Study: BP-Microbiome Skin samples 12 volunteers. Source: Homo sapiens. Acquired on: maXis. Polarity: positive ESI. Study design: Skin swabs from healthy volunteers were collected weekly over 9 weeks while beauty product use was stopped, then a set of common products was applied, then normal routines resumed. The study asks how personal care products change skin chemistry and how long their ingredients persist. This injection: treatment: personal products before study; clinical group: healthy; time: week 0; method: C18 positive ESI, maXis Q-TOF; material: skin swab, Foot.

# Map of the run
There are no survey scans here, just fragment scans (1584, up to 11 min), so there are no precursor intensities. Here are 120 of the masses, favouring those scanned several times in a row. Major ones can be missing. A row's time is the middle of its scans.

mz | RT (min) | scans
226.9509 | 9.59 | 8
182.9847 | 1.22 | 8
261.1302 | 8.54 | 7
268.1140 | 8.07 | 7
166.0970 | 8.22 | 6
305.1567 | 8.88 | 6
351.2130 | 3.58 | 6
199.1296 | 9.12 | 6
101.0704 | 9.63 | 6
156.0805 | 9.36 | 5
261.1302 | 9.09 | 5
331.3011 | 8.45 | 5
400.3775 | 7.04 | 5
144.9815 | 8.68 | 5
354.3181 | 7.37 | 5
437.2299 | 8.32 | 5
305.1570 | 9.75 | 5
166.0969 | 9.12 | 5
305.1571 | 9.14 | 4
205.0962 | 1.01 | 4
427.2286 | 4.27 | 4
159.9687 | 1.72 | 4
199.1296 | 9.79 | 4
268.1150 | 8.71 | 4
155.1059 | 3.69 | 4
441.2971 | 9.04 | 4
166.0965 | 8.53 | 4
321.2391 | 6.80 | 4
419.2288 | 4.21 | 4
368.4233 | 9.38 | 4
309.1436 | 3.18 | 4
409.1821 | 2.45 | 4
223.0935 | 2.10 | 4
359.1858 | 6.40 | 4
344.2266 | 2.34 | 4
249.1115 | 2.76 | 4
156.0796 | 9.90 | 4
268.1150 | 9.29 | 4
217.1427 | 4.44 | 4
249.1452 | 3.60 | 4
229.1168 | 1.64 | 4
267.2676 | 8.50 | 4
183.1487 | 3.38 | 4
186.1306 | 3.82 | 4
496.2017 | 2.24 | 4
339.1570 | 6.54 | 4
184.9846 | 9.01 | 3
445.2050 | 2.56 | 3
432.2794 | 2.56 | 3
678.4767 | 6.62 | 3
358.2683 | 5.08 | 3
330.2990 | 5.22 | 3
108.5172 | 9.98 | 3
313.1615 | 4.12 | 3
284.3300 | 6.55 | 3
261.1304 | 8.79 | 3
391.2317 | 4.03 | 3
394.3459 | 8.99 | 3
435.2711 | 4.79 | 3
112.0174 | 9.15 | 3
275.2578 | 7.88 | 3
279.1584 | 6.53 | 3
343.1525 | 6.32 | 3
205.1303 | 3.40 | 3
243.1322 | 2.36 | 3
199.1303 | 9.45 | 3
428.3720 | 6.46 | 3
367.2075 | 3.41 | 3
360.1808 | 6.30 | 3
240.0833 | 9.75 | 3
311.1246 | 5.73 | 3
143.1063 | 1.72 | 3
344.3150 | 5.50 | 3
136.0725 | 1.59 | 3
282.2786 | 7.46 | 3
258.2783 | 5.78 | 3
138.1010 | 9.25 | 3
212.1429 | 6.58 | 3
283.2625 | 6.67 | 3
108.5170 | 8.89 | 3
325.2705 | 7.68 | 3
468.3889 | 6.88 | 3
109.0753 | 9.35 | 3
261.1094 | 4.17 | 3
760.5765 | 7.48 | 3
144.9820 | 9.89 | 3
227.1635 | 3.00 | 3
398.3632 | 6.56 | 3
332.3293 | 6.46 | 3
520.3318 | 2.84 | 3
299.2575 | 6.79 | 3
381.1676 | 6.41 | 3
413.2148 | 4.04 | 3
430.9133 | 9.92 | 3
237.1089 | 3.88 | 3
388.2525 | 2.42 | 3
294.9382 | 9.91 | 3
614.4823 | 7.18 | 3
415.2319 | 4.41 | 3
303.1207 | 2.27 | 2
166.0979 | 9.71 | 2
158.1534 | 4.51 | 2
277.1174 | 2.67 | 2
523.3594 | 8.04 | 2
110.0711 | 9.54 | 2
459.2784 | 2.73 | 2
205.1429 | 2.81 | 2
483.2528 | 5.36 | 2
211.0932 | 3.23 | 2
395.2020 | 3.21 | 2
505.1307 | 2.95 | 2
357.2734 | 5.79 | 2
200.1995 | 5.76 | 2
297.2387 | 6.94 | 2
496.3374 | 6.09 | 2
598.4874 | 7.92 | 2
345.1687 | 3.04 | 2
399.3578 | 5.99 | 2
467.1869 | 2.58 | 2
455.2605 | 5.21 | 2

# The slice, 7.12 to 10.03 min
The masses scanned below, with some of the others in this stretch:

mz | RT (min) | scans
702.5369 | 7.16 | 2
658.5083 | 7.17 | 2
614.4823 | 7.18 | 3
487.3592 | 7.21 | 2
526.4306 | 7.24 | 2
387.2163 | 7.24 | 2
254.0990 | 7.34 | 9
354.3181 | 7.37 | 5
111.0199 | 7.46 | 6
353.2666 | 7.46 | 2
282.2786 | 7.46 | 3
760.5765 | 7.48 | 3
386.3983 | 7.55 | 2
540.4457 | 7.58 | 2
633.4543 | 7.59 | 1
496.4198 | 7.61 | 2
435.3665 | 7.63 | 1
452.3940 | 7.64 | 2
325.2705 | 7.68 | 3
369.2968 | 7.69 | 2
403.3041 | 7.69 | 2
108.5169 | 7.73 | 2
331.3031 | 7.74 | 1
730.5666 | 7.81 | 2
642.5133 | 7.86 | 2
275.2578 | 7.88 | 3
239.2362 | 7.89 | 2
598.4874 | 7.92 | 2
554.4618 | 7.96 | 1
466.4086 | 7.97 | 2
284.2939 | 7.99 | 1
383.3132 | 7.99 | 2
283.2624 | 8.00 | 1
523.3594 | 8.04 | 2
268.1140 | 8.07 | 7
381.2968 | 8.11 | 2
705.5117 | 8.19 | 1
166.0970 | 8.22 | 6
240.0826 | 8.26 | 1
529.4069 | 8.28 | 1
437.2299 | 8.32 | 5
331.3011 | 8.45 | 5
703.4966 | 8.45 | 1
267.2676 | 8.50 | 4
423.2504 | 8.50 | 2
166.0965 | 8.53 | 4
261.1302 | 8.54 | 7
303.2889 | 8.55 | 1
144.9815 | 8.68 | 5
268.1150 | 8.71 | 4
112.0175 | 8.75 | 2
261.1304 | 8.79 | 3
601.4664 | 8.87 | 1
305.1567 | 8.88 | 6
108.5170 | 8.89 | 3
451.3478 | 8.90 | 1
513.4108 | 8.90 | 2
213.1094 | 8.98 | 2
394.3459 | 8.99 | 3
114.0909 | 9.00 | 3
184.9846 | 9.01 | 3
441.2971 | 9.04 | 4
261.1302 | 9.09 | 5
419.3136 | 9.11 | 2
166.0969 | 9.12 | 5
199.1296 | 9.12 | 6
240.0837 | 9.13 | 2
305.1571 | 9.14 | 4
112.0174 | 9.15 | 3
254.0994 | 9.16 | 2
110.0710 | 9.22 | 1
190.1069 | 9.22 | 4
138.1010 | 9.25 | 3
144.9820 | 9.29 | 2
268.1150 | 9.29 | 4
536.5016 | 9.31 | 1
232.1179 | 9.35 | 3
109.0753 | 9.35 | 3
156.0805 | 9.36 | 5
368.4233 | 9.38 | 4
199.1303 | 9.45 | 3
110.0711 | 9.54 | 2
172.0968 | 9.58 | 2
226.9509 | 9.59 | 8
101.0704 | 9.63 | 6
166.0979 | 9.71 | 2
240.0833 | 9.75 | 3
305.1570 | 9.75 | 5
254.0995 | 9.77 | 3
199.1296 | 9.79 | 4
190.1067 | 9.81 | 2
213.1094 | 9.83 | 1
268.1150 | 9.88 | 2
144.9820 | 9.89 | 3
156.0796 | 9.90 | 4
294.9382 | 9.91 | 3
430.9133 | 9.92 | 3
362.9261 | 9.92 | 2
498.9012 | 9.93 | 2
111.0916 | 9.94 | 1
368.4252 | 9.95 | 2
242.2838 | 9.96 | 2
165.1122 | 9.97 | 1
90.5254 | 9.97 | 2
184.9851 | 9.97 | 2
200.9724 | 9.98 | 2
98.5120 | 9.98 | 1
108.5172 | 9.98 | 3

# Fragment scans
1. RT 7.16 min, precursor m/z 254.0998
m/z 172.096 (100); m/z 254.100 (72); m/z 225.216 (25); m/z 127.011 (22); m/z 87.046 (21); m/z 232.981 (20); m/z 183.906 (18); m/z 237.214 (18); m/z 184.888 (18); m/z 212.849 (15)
Ion formula probably C10H17NNaO5+. This scan alone may not settle the call.

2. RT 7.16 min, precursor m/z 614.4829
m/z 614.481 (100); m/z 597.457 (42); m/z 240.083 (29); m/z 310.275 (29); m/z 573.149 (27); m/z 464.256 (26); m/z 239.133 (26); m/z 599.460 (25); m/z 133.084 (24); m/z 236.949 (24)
Composition C31H68NO10+; not identified further. This scan alone may not settle the call.

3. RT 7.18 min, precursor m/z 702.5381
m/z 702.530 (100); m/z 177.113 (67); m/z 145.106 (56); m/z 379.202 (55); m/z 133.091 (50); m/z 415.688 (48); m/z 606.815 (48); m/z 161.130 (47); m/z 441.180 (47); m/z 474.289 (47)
Ion formula probably C35H76NO12+. This scan alone may not settle the call. Much of the strong signal is not assigned to this ion.

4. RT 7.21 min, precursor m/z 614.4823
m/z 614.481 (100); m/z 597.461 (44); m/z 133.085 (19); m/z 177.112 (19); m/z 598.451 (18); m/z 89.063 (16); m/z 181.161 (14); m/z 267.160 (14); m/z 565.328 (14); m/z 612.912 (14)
Composition C31H68NO10+; not identified further. This scan alone may not settle the call.

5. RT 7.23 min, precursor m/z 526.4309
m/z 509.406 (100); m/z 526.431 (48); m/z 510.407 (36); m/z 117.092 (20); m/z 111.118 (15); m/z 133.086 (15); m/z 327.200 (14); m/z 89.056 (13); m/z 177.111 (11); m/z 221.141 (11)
Likely formula C27H56O8 ([M+NH4]+, ion C27H60NO8+). This scan alone may not settle the call.
Fragment ions: 526.431 C27H60NO8+ (precursor); 509.406 C27H57O8+ (loss of NH3); 327.200 C14H31O8+; 111.118 C8H15+
Ranked candidates for C27H56O8 [M+NH4]+: CCCCCCCCCCCCCOCCOCCOCCOCCOCCOCCOCCO (0.18); CC(C)CCCCCCCCCCOCCOCCOCCOCCOCCOCCOCCO (0.13); something else (0.69)

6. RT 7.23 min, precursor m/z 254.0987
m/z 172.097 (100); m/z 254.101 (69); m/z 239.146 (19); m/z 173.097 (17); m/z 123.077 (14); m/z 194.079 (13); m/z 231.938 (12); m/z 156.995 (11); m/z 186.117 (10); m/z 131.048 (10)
Likely formula C10H17NO5 ([M+Na]+, ion C10H17NNaO5+). This scan alone may not settle the call.
Fragment ions: 254.101 C10H17NNaO5+ (precursor); 194.079 C8H13NNaO3+ (loss of C2H4O2); 172.097 C8H14NO3+ (loss of C2H3NaO2); 131.048 C9H7O+; 123.077 C6H12NaO+
Ranked candidates for C10H17NO5 [M+Na]+: 2-[acetyl(2-acetyloxyethyl)amino]ethyl acetate, CC(=O)OCCN(CCOC(C)=O)C(C)=O (0.33); something else (0.67)

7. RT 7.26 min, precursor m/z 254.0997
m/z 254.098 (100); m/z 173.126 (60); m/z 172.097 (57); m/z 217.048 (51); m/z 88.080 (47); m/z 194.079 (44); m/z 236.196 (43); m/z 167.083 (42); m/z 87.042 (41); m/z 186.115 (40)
Ion formula probably C10H17NNaO5+. This scan alone may not settle the call. Much of the strong signal is not assigned to this ion.

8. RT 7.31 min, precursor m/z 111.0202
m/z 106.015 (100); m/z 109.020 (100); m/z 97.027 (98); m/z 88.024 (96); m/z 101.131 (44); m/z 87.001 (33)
Ion formula probably C2H8O3P+. This scan alone may not settle the call.

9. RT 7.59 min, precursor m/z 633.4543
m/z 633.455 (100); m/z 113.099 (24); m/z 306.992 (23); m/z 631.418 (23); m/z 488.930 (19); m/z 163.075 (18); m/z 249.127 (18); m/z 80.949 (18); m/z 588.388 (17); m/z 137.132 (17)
Ion formula probably C32H66NaO10+. This ion alone may not settle the call. Much of the strong signal is not assigned to this ion.

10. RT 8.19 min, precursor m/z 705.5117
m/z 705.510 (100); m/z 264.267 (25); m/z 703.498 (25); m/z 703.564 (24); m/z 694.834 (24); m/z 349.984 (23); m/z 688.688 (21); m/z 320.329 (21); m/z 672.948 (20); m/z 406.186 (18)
Ion formula probably C36H74NaO11+. This ion alone may not settle the call. Much of the strong signal is not assigned to this ion.

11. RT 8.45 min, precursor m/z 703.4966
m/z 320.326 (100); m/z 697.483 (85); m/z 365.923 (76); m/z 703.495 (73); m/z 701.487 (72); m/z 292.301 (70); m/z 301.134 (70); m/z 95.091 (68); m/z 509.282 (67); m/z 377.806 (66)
Ion formula probably C36H72NaO11+. This ion alone may not settle the call. Much of the strong signal is not assigned to this ion.

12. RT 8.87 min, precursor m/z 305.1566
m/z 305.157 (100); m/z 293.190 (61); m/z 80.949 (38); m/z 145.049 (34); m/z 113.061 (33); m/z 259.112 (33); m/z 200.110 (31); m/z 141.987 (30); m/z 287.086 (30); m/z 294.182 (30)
Low-mass fragments fit 113.061 C6H9O2+.

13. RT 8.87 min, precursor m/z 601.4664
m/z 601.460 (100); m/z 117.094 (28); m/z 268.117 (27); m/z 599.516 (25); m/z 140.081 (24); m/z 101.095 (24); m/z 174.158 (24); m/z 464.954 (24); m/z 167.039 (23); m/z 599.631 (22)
Ion formula probably C32H66NaO8+. This ion alone may not settle the call. Much of the strong signal is not assigned to this ion.

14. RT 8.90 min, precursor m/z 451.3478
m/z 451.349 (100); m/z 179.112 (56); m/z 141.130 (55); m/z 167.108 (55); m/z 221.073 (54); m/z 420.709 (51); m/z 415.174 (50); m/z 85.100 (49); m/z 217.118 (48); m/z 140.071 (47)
Low-mass fragments fit 140.071 C7H10NO2+, 85.100 C6H13+.

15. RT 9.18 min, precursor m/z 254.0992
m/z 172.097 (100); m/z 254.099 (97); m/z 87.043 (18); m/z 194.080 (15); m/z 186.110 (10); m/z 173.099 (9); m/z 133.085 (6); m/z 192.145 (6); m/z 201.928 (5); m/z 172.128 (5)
Ion formula probably C10H17NNaO5+. This ion alone may not settle the call.
Fragment ions: 254.099 C10H17NNaO5+ (precursor); 172.097 C8H14NO3+ (loss of C2H3NaO2); 133.085 C6H13O3+; 87.043 C4H7O2+

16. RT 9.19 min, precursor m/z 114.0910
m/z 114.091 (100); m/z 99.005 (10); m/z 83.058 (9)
Ion formula probably C6H12NO+. This scan alone may not settle the call.

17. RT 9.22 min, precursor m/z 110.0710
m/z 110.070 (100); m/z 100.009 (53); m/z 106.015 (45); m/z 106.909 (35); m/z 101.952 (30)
Ion formula probably C5H8N3+. This scan alone may not settle the call.

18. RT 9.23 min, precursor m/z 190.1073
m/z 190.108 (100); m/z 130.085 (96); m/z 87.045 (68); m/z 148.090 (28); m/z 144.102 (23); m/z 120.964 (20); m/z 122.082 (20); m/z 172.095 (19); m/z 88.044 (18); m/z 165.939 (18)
Composition C8H16NO4+; not identified further.
Fragment ions: 190.108 C8H16NO4+ (precursor); 172.095 C8H14NO3+ (loss of H2O); 144.102 C7H14NO2+ (loss of CH2O2); 130.085 C6H12NO2+ (loss of C2H4O2); 122.082 C4H12NO3+ (loss of C4H4O); 87.045 C4H7O2+

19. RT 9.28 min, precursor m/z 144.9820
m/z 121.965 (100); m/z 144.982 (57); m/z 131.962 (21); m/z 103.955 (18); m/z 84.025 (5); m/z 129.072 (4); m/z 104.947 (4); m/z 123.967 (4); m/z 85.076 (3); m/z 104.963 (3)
Reads as inorganic or metal-containing ion.

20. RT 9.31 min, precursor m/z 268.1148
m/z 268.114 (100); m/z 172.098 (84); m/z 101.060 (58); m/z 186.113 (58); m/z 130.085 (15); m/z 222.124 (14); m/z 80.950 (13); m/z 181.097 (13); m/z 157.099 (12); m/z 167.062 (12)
Composition C11H19NNaO5+; not identified further. This scan alone may not settle the call.

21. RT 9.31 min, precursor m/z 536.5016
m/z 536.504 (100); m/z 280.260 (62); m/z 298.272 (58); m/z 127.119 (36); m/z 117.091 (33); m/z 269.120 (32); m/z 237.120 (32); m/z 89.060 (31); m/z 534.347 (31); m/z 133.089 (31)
Ion formula probably C34H66NO3+. This scan alone may not settle the call. Much of the strong signal is not assigned to this ion.

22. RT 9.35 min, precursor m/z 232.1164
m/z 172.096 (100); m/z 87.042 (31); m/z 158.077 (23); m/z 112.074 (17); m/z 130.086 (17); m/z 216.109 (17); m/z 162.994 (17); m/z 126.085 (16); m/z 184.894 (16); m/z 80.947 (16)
Ion formula probably C10H18NO5+. This scan alone may not settle the call. Much of the strong signal is not assigned to this ion.

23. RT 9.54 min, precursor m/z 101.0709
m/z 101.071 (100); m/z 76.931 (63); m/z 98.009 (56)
Ion formula probably C4H9N2O+. This scan alone may not settle the call.

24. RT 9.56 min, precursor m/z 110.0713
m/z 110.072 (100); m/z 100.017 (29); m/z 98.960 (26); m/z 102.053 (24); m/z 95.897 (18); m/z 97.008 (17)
Ion formula probably C5H8N3+. This scan alone may not settle the call.

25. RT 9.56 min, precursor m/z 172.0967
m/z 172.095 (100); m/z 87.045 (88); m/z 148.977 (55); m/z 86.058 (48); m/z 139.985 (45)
Composition C8H14NO3+; not identified further.

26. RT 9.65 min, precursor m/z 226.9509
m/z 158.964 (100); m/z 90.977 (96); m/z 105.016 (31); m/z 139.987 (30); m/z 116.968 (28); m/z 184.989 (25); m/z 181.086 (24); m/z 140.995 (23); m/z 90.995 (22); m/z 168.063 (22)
Reads as salt cluster ion. This scan alone may not settle the call.

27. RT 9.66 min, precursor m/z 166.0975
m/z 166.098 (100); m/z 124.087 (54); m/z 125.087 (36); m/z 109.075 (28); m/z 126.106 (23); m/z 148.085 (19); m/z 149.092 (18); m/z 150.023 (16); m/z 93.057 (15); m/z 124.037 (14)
Ion formula probably C8H12N3O+. This scan alone may not settle the call.

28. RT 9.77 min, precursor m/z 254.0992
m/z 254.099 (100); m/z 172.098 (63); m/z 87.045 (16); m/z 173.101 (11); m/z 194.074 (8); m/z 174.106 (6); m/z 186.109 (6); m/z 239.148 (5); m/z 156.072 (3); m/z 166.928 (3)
[M+Na]+ of C10H17NO5; best candidate, uncertain: 2-[acetyl(2-acetyloxyethyl)amino]ethyl acetate, CC(=O)OCCN(CCOC(C)=O)C(C)=O. This scan alone may not settle the call.
Fragment ions: 254.099 C10H17NNaO5+ (precursor); 172.098 C8H14NO3+ (loss of C2H3NaO2); 87.045 C4H7O2+
Ranked candidates for C10H17NO5 [M+Na]+: 2-[acetyl(2-acetyloxyethyl)amino]ethyl acetate, CC(=O)OCCN(CCOC(C)=O)C(C)=O (0.51); something else (0.49)

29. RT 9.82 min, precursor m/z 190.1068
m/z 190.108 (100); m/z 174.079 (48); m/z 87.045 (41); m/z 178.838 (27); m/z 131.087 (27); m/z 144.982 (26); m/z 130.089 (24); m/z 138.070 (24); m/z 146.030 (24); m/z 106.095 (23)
Composition C8H16NO4+; not identified further. This scan alone may not settle the call. Much of the strong signal is not assigned to this ion.

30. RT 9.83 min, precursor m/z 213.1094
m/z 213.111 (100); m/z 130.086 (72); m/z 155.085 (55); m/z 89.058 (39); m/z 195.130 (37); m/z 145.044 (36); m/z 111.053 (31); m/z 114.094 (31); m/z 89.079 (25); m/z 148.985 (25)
Low-mass fragments fit 89.058 C4H9O2+.

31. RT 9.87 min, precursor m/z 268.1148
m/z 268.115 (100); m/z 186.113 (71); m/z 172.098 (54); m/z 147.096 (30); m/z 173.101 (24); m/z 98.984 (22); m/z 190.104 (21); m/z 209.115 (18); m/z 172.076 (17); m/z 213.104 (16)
Likely formula C11H19NO5 ([M+Na]+, ion C11H19NNaO5+). Likely class: Carboxylic acids and derivatives. This scan alone may not settle the call.
Fragment ions: 268.115 C11H19NNaO5+ (precursor); 209.115 C10H18NaO3+ (loss of CHNO2); 186.113 C9H16NO3+ (loss of C2H3NaO2); 172.098 C8H14NO3+ (loss of C3H5NaO2); 172.076 C11H10NO+
Ranked candidates for C11H19NO5 [M+Na]+: CCC(=O)OCCN(CCOC(C)=O)C(C)=O (in silico) (0.09); 2-[formyl(2-propanoyloxyethyl)amino]ethyl propanoate, CCC(=O)OCCN(C=O)CCOC(=O)CC (0.08); something else (0.83)

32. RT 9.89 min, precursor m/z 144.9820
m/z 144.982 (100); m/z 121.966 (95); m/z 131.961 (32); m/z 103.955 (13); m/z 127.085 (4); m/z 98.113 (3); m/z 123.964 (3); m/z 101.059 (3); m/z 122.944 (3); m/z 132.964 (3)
Reads as inorganic or metal-containing ion.

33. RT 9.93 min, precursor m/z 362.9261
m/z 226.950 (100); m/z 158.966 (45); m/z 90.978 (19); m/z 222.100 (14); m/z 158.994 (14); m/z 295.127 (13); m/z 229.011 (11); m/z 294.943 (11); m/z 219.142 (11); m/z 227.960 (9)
Reads as salt cluster ion. This scan alone may not settle the call.

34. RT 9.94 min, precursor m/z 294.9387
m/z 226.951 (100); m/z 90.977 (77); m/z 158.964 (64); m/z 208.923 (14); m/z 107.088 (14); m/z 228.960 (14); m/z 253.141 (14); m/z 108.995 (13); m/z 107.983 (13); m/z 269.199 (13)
Reads as salt cluster ion. This scan alone may not settle the call.

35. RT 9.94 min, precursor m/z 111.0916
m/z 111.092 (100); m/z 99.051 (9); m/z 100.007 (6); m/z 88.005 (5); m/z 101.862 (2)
Ion formula probably C6H11N2+.

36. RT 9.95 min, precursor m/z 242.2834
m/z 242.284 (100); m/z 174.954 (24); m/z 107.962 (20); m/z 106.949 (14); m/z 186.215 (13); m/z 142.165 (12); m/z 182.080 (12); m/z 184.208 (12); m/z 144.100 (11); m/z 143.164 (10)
Ion formula probably C16H36N+. This scan alone may not settle the call.

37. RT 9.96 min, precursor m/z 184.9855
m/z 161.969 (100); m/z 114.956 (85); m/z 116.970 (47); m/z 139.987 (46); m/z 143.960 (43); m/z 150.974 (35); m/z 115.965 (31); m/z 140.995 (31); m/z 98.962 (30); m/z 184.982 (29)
Reads as inorganic or metal-containing ion. This scan alone may not settle the call.

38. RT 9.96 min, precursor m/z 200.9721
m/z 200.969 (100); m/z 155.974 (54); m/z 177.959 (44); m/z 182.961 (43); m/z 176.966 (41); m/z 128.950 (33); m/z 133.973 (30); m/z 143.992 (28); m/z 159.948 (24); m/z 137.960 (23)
Mass differences fit H2O to 182.961.

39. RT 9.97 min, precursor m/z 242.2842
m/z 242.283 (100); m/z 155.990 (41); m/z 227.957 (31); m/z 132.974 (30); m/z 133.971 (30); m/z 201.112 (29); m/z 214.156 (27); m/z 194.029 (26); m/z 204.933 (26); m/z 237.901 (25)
Ion formula probably C16H36N+. Much of the strong signal is not assigned to this ion.

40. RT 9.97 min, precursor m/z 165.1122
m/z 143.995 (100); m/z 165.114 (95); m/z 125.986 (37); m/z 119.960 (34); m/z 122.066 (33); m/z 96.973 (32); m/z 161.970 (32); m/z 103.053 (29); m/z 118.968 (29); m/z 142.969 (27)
Ion formula probably C8H13N4+. This scan alone may not settle the call. Much of the strong signal is not assigned to this ion.

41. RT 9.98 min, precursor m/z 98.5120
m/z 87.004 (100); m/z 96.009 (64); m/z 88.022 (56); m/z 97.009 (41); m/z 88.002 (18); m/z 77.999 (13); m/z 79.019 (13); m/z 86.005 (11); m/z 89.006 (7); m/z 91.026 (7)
Unknown.

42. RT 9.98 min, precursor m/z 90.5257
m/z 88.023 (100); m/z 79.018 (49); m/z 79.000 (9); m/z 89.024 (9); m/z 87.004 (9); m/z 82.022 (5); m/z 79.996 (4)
Unknown.

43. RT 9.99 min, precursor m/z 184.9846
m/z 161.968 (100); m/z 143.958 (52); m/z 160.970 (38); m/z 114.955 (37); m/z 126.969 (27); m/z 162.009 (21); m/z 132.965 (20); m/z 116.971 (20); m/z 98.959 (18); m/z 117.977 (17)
Reads as inorganic or metal-containing ion. This scan alone may not settle the call.

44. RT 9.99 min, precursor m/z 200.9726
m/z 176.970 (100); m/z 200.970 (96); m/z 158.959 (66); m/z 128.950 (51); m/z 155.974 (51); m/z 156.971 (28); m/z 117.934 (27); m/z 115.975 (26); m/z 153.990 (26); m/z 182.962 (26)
Ion formula probably C9H3ClNaO2+. Much of the strong signal is not assigned to this ion.

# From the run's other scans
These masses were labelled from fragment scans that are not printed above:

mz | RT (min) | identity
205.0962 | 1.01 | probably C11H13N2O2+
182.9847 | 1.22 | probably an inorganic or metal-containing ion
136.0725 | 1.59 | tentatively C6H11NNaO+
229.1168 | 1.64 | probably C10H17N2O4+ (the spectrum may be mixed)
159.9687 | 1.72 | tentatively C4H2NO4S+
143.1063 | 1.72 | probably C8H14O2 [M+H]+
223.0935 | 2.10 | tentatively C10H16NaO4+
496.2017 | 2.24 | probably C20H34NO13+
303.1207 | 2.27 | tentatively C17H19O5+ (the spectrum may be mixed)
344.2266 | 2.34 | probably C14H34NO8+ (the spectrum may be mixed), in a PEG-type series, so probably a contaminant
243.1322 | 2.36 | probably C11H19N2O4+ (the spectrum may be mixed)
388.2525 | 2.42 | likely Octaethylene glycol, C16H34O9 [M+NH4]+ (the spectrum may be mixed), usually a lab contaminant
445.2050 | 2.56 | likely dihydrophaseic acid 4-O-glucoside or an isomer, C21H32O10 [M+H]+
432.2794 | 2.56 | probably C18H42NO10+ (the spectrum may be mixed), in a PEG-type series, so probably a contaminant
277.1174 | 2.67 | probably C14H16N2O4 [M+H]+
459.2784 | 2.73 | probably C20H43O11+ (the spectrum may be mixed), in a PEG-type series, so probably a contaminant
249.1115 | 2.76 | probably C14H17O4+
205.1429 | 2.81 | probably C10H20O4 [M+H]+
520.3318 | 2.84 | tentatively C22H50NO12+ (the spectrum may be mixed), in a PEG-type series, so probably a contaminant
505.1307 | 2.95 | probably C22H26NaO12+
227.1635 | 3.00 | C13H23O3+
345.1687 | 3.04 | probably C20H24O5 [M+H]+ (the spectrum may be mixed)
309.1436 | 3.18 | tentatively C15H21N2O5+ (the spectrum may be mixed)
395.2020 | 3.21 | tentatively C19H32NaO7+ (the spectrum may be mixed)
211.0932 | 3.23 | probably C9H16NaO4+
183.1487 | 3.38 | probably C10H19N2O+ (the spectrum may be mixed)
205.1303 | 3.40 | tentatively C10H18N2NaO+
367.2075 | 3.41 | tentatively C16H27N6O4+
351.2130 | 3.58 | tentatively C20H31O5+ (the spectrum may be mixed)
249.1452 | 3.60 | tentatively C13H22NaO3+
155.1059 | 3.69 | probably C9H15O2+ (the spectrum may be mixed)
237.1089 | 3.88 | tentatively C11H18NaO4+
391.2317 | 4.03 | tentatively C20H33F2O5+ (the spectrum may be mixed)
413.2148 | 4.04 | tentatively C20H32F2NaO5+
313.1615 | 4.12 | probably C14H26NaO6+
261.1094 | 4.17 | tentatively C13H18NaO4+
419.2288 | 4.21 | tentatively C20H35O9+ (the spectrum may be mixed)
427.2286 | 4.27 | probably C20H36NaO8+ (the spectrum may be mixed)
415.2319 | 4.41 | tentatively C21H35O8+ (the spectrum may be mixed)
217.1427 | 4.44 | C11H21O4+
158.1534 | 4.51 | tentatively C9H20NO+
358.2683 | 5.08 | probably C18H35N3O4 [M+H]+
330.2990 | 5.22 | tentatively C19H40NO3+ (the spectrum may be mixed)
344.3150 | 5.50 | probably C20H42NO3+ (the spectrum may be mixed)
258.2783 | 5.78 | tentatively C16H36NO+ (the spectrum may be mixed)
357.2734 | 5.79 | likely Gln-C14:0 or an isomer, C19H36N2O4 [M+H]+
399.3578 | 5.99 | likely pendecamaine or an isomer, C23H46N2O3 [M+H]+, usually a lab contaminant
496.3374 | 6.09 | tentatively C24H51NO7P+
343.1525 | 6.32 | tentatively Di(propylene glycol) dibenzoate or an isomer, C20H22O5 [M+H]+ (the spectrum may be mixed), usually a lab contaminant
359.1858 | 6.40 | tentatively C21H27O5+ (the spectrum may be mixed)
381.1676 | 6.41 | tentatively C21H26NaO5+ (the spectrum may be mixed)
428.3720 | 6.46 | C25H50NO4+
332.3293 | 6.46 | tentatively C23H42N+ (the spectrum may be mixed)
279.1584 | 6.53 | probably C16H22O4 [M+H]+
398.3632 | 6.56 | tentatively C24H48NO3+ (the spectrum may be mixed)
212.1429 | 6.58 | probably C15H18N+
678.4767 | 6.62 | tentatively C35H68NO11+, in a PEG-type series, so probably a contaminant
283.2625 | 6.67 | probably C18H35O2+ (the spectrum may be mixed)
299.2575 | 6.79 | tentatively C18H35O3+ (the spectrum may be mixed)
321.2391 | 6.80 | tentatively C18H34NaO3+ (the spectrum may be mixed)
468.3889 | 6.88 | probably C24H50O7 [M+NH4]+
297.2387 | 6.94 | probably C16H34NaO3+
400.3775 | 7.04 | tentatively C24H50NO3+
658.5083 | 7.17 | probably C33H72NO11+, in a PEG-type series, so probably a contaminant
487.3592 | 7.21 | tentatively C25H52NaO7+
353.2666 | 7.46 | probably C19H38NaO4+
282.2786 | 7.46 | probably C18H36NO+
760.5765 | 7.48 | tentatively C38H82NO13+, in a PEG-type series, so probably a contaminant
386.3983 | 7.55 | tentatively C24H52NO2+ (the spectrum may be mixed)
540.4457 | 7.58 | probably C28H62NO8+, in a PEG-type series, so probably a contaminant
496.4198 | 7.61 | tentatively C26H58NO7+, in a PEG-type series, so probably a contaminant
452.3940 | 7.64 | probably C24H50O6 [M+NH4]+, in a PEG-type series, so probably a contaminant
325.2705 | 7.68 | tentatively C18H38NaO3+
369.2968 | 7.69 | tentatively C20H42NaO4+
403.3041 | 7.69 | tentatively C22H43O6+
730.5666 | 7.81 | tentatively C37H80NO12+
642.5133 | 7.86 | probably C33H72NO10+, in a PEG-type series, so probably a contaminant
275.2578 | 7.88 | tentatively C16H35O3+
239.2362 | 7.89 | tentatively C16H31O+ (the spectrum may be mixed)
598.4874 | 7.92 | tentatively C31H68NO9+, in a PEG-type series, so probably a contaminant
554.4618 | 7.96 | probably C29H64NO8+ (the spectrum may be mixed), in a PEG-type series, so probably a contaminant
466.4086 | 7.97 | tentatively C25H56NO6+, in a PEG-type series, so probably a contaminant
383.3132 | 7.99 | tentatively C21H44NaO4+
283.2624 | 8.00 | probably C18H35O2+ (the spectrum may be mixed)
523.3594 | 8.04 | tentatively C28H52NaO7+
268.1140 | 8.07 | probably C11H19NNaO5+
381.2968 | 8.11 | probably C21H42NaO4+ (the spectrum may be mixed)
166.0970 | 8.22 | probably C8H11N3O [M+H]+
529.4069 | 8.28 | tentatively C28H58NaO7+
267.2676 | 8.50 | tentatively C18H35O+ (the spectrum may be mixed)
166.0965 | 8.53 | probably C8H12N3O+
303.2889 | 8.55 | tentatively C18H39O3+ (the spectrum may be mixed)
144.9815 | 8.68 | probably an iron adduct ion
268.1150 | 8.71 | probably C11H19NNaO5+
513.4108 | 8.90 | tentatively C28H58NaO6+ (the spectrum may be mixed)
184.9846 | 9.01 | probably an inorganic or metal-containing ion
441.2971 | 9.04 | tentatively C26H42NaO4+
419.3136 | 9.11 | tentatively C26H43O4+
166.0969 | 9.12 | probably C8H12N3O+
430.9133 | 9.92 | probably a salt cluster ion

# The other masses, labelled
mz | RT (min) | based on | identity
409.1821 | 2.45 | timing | probably [M+K]+ of the molecule that gives 388.2525 (likely Octaethylene glycol), usually a lab contaminant
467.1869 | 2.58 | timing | probably [M+Na]+ of the molecule that gives 445.2050 (likely dihydrophaseic acid 4-O-glucoside or an isomer)
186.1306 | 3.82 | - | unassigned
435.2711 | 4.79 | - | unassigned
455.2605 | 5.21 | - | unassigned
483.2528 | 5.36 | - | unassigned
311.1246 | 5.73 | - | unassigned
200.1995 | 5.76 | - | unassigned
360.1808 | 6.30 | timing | probably [M+NH4]+ of the molecule that gives 343.1525 (tentatively Di(propylene glycol) dibenzoate or an isomer), usually a lab contaminant
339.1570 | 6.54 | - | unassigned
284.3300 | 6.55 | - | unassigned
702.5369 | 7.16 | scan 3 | tentatively C35H76NO12+ (the spectrum may be mixed), in a PEG-type series, so probably a contaminant
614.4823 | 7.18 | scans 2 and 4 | probably C31H68NO10+, in a PEG-type series, so probably a contaminant
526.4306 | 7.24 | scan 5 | probably C27H56O8 [M+NH4]+, in a PEG-type series, so probably a contaminant
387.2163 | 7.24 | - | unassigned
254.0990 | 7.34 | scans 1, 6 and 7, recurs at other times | probably C10H17NO5 [M+Na]+ (perhaps background, or a peak's tail)
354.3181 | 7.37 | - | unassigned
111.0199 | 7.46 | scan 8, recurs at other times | tentatively C2H8O3P+ (perhaps background, or a peak's tail)
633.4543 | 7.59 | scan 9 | tentatively C32H66NaO10+ (the spectrum may be mixed)
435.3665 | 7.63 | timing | probably [M+H]+ of the molecule that gives 452.3940 (C24H50O6), in a PEG-type series, so probably a contaminant
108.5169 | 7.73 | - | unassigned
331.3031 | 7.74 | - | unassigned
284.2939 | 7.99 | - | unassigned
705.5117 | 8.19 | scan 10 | tentatively C36H74NaO11+ (the spectrum may be mixed)
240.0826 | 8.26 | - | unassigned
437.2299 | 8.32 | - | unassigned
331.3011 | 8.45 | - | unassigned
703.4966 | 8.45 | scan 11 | tentatively C36H72NaO11+ (the spectrum may be mixed)
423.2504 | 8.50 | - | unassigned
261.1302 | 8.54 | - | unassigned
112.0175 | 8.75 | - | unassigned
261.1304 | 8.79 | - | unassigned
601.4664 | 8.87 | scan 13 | tentatively C32H66NaO8+ (the spectrum may be mixed)
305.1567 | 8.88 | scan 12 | unassigned
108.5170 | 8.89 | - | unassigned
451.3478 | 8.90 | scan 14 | unassigned
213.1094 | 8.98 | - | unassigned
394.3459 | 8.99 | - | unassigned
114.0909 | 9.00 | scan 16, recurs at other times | tentatively C6H12NO+ (perhaps background, or a peak's tail)
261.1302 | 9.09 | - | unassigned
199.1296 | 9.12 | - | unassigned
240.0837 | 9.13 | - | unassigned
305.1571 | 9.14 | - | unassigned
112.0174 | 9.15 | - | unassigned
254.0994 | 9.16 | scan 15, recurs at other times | tentatively C10H17NNaO5+ (perhaps background, or a peak's tail)
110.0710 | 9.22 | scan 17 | tentatively C5H8N3+
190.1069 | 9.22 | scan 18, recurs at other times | C8H16NO4+ (perhaps background, or a peak's tail)
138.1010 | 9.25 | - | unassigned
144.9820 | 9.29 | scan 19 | probably an inorganic or metal-containing ion
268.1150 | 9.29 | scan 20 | probably C11H19NNaO5+
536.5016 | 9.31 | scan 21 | tentatively C34H66NO3+ (the spectrum may be mixed)
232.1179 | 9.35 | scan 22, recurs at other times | tentatively C10H18NO5+ (the spectrum may be mixed) (perhaps background, or a peak's tail)
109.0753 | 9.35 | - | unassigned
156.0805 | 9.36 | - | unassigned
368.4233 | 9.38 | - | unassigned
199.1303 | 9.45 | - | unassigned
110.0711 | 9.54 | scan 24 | tentatively C5H8N3+
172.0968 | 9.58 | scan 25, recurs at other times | probably C8H14NO3+ (perhaps background, or a peak's tail)
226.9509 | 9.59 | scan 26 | probably a salt cluster ion
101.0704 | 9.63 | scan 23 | tentatively C4H9N2O+
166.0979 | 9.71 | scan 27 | tentatively C8H12N3O+
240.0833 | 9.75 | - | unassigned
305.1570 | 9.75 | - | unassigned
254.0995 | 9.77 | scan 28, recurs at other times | tentatively 2-[acetyl(2-acetyloxyethyl)amino]ethyl acetate, C10H17NO5 [M+Na]+, usually a lab contaminant (perhaps background, or a peak's tail)
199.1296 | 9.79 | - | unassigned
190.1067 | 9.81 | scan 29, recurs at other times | probably C8H16NO4+ (the spectrum may be mixed) (perhaps background, or a peak's tail)
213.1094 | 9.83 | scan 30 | unassigned
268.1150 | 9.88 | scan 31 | probably C11H19NO5 [M+Na]+
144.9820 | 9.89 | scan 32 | probably an inorganic or metal-containing ion
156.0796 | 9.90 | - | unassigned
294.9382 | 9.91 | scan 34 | probably a salt cluster ion
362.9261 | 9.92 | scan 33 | probably a salt cluster ion
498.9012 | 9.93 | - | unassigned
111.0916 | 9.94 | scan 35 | tentatively C6H11N2+
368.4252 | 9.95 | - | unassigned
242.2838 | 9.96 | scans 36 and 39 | tentatively C16H36N+
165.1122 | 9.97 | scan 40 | tentatively C8H13N4+ (the spectrum may be mixed)
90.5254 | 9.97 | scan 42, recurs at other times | unassigned (perhaps background, or a peak's tail)
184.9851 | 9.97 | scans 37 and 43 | probably an inorganic or metal-containing ion
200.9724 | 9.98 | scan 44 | tentatively C9H3ClNaO2+ (the spectrum may be mixed)
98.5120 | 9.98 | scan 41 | unassigned
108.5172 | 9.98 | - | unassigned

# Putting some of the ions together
- At 2.42 min, 2 masses probably come from one molecule, likely Octaethylene glycol (C16H34O9), usually a lab contaminant: 388.2525 [M+NH4]+ and 409.1821 [M+K]+.
- At 2.56 min, 2 masses probably come from one molecule, likely dihydrophaseic acid 4-O-glucoside or an isomer (C21H32O10): 445.2050 [M+H]+ and 467.1869 [M+Na]+.
- At 6.32 min, 2 masses probably come from one molecule, tentatively Di(propylene glycol) dibenzoate or an isomer (C20H22O5), usually a lab contaminant: 343.1525 [M+H]+ and 360.1808 [M+NH4]+.
- At 7.64 min, 2 masses probably come from one molecule, C24H50O6, in a PEG-type series, so probably a contaminant: 452.3940 [M+NH4]+ and 435.3665 [M+H]+.